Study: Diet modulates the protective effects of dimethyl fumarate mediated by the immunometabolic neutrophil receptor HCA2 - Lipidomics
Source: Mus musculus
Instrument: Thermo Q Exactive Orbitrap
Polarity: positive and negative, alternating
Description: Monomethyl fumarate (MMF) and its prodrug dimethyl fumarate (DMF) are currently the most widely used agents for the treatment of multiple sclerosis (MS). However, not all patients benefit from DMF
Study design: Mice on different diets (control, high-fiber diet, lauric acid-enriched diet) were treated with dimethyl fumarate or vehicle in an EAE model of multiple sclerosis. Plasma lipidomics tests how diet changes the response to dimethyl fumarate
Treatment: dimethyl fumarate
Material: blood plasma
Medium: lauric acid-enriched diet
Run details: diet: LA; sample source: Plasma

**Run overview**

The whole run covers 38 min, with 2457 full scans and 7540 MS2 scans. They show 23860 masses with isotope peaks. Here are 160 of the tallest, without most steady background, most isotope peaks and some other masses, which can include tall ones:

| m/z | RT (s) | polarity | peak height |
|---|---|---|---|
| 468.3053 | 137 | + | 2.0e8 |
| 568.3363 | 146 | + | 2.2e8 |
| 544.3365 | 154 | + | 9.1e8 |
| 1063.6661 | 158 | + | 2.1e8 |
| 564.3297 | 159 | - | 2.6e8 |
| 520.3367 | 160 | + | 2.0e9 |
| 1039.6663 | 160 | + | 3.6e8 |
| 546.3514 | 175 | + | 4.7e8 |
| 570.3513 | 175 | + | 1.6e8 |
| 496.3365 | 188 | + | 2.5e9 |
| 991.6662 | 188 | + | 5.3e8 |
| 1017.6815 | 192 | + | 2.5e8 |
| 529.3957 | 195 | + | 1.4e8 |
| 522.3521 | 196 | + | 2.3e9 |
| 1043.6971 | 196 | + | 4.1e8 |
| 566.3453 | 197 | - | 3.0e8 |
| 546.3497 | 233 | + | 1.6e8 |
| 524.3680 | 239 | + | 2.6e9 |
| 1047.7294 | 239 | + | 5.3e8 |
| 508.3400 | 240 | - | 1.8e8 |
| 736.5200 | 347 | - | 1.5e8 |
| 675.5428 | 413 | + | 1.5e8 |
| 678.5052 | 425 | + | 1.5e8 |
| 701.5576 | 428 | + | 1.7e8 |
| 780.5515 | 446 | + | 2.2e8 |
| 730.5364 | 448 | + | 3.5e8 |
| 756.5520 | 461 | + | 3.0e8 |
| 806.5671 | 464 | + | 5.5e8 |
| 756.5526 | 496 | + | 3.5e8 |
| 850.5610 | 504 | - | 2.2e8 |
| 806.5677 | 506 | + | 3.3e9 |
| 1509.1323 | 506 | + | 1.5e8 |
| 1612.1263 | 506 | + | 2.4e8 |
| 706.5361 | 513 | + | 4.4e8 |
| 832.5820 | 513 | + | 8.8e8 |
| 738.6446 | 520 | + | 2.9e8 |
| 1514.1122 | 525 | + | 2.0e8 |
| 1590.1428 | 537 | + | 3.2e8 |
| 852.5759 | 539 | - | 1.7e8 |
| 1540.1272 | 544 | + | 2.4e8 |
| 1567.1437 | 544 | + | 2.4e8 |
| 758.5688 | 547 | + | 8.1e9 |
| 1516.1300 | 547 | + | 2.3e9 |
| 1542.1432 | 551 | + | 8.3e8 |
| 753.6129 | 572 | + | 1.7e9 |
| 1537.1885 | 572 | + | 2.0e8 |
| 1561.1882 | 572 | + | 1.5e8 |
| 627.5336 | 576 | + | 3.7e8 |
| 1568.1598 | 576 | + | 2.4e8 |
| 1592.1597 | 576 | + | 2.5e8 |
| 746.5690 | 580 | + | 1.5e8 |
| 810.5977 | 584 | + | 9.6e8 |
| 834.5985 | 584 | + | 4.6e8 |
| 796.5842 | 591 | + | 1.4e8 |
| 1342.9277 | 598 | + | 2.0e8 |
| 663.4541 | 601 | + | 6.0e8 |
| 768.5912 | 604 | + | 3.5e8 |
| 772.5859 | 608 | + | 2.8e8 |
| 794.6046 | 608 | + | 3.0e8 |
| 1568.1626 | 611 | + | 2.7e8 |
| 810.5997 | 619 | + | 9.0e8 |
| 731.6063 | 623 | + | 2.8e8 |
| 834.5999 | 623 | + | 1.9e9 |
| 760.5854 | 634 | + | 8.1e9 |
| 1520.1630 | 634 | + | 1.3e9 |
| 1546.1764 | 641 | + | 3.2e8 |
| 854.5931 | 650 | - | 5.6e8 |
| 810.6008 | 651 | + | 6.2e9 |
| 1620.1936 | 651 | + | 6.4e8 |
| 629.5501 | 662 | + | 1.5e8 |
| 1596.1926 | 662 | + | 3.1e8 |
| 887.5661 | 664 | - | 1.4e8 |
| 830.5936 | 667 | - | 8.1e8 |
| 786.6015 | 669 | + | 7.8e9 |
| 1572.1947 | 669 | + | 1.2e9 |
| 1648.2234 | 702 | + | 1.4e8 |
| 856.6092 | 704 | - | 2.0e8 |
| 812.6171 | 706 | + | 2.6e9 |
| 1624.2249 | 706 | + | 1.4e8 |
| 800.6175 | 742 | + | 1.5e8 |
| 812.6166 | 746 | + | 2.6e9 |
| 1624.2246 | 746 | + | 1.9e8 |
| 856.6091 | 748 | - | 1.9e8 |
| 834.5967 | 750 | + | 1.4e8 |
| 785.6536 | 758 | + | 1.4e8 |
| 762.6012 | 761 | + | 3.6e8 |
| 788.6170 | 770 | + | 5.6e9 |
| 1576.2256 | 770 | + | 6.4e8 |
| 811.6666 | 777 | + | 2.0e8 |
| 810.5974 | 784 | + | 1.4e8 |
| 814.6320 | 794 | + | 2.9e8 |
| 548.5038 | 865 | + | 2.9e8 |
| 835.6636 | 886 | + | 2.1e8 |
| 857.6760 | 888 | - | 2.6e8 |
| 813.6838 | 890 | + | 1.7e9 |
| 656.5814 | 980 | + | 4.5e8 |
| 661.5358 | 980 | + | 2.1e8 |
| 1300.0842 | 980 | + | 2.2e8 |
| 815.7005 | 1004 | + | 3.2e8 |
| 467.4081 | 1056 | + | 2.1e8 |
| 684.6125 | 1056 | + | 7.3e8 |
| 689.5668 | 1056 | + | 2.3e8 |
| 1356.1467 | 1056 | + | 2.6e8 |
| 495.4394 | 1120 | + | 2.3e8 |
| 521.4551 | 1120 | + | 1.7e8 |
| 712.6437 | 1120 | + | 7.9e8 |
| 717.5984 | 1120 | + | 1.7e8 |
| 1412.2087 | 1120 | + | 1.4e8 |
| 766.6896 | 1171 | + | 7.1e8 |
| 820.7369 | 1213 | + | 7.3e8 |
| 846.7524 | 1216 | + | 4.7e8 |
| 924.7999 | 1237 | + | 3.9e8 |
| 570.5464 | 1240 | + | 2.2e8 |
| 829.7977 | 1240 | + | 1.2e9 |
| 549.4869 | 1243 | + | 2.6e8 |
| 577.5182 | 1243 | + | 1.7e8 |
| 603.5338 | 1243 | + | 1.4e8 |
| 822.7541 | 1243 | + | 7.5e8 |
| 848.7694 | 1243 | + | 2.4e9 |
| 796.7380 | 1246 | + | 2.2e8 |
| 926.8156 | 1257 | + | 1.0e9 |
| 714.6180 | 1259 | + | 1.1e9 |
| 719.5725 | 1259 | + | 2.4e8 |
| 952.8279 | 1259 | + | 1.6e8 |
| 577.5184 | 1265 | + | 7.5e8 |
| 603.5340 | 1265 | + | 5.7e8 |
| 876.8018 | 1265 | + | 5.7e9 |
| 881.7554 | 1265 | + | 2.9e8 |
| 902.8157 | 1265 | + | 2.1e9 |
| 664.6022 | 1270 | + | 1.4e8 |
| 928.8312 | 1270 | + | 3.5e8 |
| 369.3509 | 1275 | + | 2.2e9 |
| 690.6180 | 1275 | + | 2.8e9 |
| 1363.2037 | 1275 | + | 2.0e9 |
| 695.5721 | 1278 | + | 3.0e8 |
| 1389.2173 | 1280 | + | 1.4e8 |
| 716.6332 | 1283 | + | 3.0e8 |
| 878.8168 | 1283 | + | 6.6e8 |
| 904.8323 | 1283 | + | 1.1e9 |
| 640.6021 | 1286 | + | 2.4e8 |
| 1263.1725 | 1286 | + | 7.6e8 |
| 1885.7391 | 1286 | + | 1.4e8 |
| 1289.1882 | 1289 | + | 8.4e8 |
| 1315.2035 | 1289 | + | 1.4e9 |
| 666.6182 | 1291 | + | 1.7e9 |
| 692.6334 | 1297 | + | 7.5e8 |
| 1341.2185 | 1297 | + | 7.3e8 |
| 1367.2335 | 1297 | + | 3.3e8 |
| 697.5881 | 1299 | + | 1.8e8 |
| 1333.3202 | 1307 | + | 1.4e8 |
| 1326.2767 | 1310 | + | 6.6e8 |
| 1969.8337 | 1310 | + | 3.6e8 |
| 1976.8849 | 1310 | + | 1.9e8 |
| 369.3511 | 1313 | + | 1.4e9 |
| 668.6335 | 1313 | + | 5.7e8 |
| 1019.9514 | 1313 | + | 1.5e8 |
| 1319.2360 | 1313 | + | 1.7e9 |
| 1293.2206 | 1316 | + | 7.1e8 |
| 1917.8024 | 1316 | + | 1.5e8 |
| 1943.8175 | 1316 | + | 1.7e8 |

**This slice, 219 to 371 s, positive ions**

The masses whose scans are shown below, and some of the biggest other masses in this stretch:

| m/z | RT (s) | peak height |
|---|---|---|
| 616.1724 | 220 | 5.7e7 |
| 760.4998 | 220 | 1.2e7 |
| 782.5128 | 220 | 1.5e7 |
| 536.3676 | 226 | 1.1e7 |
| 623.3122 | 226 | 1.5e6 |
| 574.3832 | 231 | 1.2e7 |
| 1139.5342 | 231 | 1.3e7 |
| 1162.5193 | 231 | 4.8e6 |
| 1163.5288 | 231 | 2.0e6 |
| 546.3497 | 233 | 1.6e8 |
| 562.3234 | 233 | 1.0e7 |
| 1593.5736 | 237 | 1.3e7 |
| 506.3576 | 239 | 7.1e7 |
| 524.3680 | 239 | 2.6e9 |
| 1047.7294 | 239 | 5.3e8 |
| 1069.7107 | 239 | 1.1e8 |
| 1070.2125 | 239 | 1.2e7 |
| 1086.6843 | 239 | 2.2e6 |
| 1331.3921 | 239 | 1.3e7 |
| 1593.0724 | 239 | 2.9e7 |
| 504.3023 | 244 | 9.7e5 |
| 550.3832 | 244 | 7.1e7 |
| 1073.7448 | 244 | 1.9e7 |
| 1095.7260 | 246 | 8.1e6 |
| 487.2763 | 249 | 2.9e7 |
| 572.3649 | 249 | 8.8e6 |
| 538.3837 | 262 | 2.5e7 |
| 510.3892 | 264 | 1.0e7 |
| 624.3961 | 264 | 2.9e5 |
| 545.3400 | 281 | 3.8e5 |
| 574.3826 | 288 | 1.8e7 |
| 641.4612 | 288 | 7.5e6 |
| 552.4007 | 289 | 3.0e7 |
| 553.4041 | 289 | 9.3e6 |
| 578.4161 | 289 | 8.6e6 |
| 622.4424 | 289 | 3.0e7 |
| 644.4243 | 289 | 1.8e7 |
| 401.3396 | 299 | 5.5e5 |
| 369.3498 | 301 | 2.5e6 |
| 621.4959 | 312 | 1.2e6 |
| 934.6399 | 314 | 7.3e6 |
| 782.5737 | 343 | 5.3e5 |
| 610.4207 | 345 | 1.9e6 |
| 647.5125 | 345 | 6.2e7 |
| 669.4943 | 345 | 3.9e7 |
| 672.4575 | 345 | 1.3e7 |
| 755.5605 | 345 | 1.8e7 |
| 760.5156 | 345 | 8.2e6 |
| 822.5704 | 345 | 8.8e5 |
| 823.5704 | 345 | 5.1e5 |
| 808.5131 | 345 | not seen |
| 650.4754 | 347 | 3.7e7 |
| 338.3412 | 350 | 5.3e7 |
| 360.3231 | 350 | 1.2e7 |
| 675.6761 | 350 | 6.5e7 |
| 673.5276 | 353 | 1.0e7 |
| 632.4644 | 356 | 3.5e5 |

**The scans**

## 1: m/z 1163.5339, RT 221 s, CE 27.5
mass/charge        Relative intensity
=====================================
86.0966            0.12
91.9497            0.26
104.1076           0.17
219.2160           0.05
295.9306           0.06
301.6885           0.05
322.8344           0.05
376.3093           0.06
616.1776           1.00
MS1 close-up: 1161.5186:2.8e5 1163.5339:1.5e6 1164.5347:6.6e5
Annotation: Small ions: 104.1076 C5H14NO+, 86.0966 C5H12N+.

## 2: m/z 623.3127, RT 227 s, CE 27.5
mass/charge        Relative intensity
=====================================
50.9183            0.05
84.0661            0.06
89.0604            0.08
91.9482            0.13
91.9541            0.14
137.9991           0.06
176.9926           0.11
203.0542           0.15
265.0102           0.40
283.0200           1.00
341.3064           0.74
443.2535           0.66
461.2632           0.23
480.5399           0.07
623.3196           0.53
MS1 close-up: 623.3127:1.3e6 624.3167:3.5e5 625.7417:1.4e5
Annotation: Tentatively the lipid LPI 18:0 (C27H53O12P, [M+Na]+). Another ion of the same compound would help confirm this.
Fragment ions:
m/z 89.0604 C4H9O2+
m/z 176.9926 C3H7NaO5P+
m/z 341.3064 C21H41O3+
m/z 443.2535 C21H41NaO6P+ (loss of C6H12O6)
m/z 461.2632 C21H43NaO7P+ (loss of C6H10O5)
m/z 623.3196 C27H53NaO12P+ (precursor)

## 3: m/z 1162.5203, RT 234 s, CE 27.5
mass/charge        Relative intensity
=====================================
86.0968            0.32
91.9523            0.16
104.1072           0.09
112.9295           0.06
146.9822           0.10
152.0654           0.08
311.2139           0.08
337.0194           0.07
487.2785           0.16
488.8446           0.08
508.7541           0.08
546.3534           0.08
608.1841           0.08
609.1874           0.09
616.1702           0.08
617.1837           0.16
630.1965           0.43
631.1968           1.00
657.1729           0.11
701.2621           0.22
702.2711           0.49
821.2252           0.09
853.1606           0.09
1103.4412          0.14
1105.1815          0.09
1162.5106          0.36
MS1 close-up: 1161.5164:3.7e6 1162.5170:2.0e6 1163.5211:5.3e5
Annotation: Small ions: 104.1072 C5H14NO+, 86.0968 C5H12N+.

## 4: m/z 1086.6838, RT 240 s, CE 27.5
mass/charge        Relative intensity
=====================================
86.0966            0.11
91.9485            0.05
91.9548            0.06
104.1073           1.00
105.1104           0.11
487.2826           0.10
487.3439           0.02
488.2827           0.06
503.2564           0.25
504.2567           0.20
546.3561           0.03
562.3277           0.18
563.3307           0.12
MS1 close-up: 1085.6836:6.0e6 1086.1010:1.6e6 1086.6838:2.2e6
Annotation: Small ions: 104.1073 C5H14NO+, 86.0966 C5H12N+.

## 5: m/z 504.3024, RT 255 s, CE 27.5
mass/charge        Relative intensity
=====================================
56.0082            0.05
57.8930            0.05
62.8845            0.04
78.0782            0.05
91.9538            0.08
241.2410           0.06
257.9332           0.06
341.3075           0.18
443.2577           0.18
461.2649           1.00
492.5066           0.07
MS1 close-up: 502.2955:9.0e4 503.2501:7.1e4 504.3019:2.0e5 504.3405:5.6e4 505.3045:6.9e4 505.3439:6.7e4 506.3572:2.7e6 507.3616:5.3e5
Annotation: Probably LPE 18:0, C23H48NO7P, as [M+Na]+. A better scan would help confirm this.
Fragment ions:
m/z 341.3075 C21H41O3+ (loss of C2H7NNaO4P)
m/z 443.2577 C21H41NaO6P+ (loss of C2H7NO)
m/z 461.2649 C21H43NaO7P+ (loss of C2H5N)

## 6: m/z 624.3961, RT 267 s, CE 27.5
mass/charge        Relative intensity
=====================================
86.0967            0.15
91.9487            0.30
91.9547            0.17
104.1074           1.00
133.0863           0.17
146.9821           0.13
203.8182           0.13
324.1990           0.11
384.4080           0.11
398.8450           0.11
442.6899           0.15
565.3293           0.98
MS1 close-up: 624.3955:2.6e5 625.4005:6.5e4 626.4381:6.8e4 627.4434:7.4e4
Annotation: Best ion formula, uncertain: C32H60NNaO7P+. Likely class: Glycerophospholipids. Another ion of the same compound would help confirm this.
Fragment ions:
m/z 86.0967 C5H12N+
m/z 104.1074 C5H14NO+
m/z 146.9821 C2H5NaO4P+
m/z 565.3293 C29H51NaO7P+ (loss of C3H9N)

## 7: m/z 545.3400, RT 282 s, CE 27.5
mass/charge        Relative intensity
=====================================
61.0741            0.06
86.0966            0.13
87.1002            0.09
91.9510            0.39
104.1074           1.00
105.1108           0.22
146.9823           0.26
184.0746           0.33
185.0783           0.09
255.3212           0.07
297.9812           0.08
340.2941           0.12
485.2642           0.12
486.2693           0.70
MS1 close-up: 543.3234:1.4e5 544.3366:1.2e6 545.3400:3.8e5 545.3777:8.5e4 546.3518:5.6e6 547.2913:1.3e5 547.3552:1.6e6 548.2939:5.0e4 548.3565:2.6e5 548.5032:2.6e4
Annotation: Best ion formula, uncertain: C28H51NO7P+. What was isolated is the M+1 isotope of that ion.

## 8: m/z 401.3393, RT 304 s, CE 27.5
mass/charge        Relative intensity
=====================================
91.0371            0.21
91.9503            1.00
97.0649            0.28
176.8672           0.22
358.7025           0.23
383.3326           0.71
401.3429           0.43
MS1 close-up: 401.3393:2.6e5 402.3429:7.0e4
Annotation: The ion is C27H45O2+. A better scan would help confirm this. Some main peaks are unassigned, so the spectrum may be mixed.

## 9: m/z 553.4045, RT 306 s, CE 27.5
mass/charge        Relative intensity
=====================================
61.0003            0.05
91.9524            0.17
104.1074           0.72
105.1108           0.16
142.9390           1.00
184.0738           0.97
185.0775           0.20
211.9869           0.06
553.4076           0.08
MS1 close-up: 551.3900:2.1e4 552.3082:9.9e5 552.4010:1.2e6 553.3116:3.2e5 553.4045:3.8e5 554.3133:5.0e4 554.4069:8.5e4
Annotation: The ion is C28H59NO7P+. Likely class: Glycerophospholipids. What was isolated is the M+1 isotope of that ion.

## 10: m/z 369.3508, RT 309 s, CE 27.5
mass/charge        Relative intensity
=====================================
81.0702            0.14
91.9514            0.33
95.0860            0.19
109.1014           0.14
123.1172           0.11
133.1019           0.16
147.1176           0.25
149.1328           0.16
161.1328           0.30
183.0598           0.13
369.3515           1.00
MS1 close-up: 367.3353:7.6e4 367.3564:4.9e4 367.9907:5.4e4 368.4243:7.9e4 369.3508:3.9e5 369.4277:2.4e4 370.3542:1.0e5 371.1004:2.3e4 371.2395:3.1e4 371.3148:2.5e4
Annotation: The ion is C27H45+. Likely class: Steroids and steroid derivatives.
Fragment ions:
m/z 81.0702 C6H9+
m/z 95.0860 C7H11+
m/z 109.1014 C8H13+
m/z 123.1172 C9H15+
m/z 133.1019 C10H13+
m/z 147.1176 C11H15+
m/z 149.1328 C11H17+
m/z 161.1328 C12H17+
m/z 369.3515 C27H45+ (precursor)

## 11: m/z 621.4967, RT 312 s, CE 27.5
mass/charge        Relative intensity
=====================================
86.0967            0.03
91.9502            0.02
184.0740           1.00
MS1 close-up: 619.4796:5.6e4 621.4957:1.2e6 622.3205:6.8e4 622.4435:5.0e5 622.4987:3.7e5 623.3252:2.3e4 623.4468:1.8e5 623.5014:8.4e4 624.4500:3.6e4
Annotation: Probably SM 28:0;O2, C33H69N2O6P, as [M+H]+.
Fragment ions:
m/z 184.0740 C5H15NO4P+

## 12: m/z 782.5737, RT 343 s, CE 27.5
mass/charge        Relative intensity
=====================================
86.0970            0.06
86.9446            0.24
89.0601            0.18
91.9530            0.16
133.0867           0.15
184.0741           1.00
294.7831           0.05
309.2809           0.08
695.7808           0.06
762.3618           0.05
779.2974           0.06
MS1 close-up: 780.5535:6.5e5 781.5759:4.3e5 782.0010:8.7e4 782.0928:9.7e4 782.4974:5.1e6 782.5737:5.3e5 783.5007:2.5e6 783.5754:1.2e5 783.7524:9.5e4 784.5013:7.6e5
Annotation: Probably PC 36:4, C44H80NO8P, as [M+H]+. A better scan would help confirm this. The spectrum may be mixed.
Fragment ions:
m/z 86.0970 C5H12N+
m/z 184.0741 C5H15NO4P+
m/z 309.2809 C20H37O2+

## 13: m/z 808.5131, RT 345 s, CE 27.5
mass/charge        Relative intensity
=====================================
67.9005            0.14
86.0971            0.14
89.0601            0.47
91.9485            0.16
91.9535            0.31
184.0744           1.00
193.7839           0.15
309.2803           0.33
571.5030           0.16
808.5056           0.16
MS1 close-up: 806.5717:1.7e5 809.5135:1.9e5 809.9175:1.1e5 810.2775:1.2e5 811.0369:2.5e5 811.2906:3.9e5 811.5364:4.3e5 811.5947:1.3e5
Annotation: Best ion formula, uncertain: C44H75NO10P+.
Fragment ions:
m/z 86.0971 C5H12N+
m/z 184.0744 C5H15NO4P+
m/z 309.2803 C20H37O2+
m/z 808.5056 C44H75NO10P+ (precursor)

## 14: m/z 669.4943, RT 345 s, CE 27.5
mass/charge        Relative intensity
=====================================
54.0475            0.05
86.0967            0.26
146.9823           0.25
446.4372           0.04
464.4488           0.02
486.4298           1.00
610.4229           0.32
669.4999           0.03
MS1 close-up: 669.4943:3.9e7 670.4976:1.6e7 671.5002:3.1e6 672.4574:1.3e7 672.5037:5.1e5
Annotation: Tentatively the lipid SM 30:1;O2 (C35H71N2O6P, [M+Na]+).
Fragment ions:
m/z 86.0967 C5H12N+
m/z 146.9823 C2H5NaO4P+
m/z 610.4229 C32H62NNaO6P+ (loss of C3H9N)
m/z 669.4999 C35H71N2NaO6P+ (precursor)

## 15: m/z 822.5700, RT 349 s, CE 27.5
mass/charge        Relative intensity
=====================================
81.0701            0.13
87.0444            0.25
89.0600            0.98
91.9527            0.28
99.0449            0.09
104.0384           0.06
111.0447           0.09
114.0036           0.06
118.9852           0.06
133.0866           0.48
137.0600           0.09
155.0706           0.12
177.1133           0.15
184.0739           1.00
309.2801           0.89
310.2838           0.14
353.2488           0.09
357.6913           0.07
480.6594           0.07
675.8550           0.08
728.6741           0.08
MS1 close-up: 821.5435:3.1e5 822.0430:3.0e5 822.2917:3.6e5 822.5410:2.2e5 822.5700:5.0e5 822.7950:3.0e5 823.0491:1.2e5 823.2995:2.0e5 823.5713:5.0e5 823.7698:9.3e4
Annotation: Small ions: 89.0600 C4H9O2+, 87.0444 C4H7O2+, 81.0701 C6H9+. The spectrum may be mixed.

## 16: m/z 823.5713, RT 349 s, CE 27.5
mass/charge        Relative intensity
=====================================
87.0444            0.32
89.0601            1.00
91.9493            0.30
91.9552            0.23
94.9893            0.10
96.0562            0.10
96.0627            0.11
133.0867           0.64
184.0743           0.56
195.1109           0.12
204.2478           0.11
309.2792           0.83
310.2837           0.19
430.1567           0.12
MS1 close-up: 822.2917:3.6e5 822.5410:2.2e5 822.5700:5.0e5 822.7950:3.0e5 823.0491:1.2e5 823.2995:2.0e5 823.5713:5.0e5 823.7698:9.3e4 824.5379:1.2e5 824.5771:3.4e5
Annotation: Small ions: 89.0601 C4H9O2+, 87.0444 C4H7O2+.

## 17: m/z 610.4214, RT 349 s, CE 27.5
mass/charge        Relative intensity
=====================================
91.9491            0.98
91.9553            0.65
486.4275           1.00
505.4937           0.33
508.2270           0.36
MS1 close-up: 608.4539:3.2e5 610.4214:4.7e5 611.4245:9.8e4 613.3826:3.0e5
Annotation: Comes out with scan 14, whose fragments include this mass, so it may be a piece formed before the scan. Without that clue: The ion is C32H62NNaO6P+. Another ion of the same compound would help confirm this. Some main peaks are unassigned, so the spectrum may be mixed.

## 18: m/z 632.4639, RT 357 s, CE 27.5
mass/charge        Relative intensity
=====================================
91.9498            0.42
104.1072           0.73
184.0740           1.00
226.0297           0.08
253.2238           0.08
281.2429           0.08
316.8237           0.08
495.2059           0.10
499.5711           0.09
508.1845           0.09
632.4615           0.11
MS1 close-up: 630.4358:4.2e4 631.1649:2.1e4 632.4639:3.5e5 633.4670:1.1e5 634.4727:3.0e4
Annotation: Tentatively the lipid LPC 26:2 (C34H66NO7P, [M+H]+). A better scan would help confirm this.
Fragment ions:
m/z 104.1072 C5H14NO+
m/z 184.0740 C5H15NO4P+
m/z 632.4615 C34H67NO7P+ (precursor)

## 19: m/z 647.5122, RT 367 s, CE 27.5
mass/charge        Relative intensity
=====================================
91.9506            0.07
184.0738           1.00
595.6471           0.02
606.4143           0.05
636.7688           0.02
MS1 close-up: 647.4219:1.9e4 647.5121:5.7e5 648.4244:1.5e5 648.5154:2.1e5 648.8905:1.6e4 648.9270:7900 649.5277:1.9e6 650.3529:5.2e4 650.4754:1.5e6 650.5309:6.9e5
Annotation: This mass peaks at the same time as that of scan 14, and together they fit one molecule, C35H71N2O6P, as [M+Na]+ there and [M+H]+ here. Lipid: SM 30:1;O2 (C35H71N2O6P, [M+H]+).
Fragment ions:
m/z 184.0738 C5H15NO4P+

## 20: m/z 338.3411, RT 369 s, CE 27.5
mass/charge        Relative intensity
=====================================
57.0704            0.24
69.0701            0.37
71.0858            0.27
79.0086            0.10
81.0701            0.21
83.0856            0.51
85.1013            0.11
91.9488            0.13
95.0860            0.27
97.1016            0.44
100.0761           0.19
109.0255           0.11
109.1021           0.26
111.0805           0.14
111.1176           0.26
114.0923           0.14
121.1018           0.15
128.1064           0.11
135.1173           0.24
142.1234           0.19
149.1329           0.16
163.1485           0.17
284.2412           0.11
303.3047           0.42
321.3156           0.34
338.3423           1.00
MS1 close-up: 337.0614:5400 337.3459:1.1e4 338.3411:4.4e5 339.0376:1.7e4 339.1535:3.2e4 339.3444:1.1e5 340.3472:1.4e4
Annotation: Level 3: C22H43NO | [M+H]+ | FA 22:1 amide or isomer. Double-bond position and branching are not determined.
Fragment ions:
m/z 57.0704 C4H9+
m/z 69.0701 C5H9+
m/z 71.0858 C5H11+
m/z 81.0701 C6H9+
m/z 83.0856 C6H11+
m/z 85.1013 C6H13+
m/z 95.0860 C7H11+
m/z 97.1016 C7H13+
m/z 100.0761 C5H10NO+
m/z 109.1021 C8H13+
m/z 111.0805 C7H11O+
m/z 111.1176 C8H15+
m/z 114.0923 C6H12NO+
m/z 121.1018 C9H13+
m/z 128.1064 C7H14NO+
m/z 135.1173 C10H15+
m/z 142.1234 C8H16NO+ (loss of C14H28)
m/z 149.1329 C11H17+
m/z 163.1485 C12H19+
m/z 303.3047 C22H39+ (loss of H2O + NH3)
m/z 321.3156 C22H41O+ (loss of NH3)
m/z 338.3423 C22H44NO+ (precursor)

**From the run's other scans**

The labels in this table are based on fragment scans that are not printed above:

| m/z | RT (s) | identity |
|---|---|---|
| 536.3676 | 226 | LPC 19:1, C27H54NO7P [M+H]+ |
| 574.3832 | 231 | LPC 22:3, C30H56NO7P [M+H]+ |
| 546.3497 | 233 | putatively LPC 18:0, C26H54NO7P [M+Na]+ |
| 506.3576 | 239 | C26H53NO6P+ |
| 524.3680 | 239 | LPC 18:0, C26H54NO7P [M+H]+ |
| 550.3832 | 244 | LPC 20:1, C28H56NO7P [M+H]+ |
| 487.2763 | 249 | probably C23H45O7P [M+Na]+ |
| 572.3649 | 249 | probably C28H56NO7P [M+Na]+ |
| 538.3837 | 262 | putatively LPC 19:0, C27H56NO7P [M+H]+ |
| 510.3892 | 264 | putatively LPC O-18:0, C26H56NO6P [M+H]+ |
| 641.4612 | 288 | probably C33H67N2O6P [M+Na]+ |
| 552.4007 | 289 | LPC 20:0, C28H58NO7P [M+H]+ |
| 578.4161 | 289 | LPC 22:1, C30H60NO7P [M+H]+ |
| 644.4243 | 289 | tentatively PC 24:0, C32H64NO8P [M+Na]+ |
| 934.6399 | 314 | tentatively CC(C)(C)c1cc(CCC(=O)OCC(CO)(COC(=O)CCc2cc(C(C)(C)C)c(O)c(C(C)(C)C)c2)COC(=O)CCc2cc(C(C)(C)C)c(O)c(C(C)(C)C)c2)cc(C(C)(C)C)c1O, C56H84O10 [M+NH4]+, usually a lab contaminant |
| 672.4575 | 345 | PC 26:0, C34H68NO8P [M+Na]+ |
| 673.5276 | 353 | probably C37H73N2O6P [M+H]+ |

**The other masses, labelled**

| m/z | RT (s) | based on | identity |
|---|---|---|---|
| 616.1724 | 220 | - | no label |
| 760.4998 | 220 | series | probably an ethoxylated polymer, in a series with steps of C2H4O |
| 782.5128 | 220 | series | probably an ethoxylated polymer, in a series with steps of C2H4O |
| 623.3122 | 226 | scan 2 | tentatively LPI 18:0, C27H53O12P [M+Na]+ |
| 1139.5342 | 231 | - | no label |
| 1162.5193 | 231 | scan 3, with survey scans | probably an isotope peak of 1161.5164 |
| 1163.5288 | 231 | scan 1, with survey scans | probably an isotope peak of 1161.5164 |
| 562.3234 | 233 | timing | probably [M+K]+ of the molecule that gives 546.3497 (putatively LPC 18:0) |
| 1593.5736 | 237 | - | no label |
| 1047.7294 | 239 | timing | probably [2M+H]+ of the molecule that gives 524.3680 (LPC 18:0) |
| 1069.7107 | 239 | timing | probably [2M+Na]+ of the molecule that gives 524.3680 (LPC 18:0) |
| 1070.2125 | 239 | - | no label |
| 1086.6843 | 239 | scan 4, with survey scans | probably an isotope peak of 1085.6823 |
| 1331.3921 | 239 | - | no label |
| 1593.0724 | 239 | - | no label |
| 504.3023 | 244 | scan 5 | likely LPE 18:0, C23H48NO7P [M+Na]+ |
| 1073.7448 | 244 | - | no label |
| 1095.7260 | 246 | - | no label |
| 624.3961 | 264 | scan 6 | tentatively C32H60NNaO7P+ |
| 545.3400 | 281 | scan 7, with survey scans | probably an isotope peak of 544.3365 |
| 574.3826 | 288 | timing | probably [M+Na]+ of the molecule that gives 552.4007 (LPC 20:0) |
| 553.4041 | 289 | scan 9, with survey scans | probably an isotope peak of 552.4007 |
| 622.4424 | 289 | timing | probably [M+H]+ of the molecule that gives 644.4243 (tentatively PC 24:0) |
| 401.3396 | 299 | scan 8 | probably C27H45O2+ (the spectrum may be mixed) |
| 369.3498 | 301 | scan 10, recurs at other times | C27H45+ (perhaps background, or a peak's tail) |
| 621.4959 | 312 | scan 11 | likely SM 28:0;O2, C33H69N2O6P [M+H]+ |
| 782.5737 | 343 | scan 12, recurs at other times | likely PC 36:4, C44H80NO8P [M+H]+ (the spectrum may be mixed) (perhaps background, or a peak's tail) |
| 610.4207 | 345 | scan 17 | probably C32H62NNaO6P+ (the spectrum may be mixed) |
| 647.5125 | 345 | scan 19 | SM 30:1;O2, C35H71N2O6P [M+H]+ |
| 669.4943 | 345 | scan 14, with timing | probably [M+Na]+ of the molecule that gives 647.5125 (SM 30:1;O2) |
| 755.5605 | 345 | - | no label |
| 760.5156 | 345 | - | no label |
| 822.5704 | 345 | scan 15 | no label |
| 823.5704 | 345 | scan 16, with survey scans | probably an isotope peak of 822.5704 |
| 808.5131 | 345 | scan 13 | tentatively C44H75NO10P+ (not in the survey scan, so doubtful) |
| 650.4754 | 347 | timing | probably [M+H]+ of the molecule that gives 672.4575 (PC 26:0) |
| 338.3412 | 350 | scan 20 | tentatively FA 22:1 amide or an isomer, C22H43NO [M+H]+, usually a lab contaminant |
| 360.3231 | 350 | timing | probably [M+Na]+ of the molecule that gives 338.3412 (tentatively FA 22:1 amide or an isomer), usually a lab contaminant |
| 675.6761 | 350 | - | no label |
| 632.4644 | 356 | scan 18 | tentatively LPC 26:2, C34H66NO7P [M+H]+ |

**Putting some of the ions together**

- At 233 s, 2 masses probably come from one molecule, putatively LPC 18:0 (C26H54NO7P): 546.3497 [M+Na]+ and 562.3234 [M+K]+.
- At 239 s, 3 masses probably come from one molecule, LPC 18:0 (C26H54NO7P): 524.3680 [M+H]+, 1047.7294 [2M+H]+ and 1069.7107 [2M+Na]+.
- At 289 s, 2 masses probably come from one molecule, LPC 20:0 (C28H58NO7P): 552.4007 [M+H]+ and 574.3826 [M+Na]+.
- At 289 s, 2 masses probably come from one molecule, tentatively PC 24:0 (C32H64NO8P): 644.4243 [M+Na]+ and 622.4424 [M+H]+.
- At 345 s, 2 masses probably come from one molecule, SM 30:1;O2 (C35H71N2O6P): 647.5125 [M+H]+ and 669.4943 [M+Na]+.
- At 345 s, 2 masses probably come from one molecule, PC 26:0 (C34H68NO8P): 672.4575 [M+Na]+ and 650.4754 [M+H]+.
- At 350 s, 2 masses probably come from one molecule, tentatively FA 22:1 amide or an isomer (C22H43NO), usually a lab contaminant: 338.3412 [M+H]+ and 360.3231 [M+Na]+.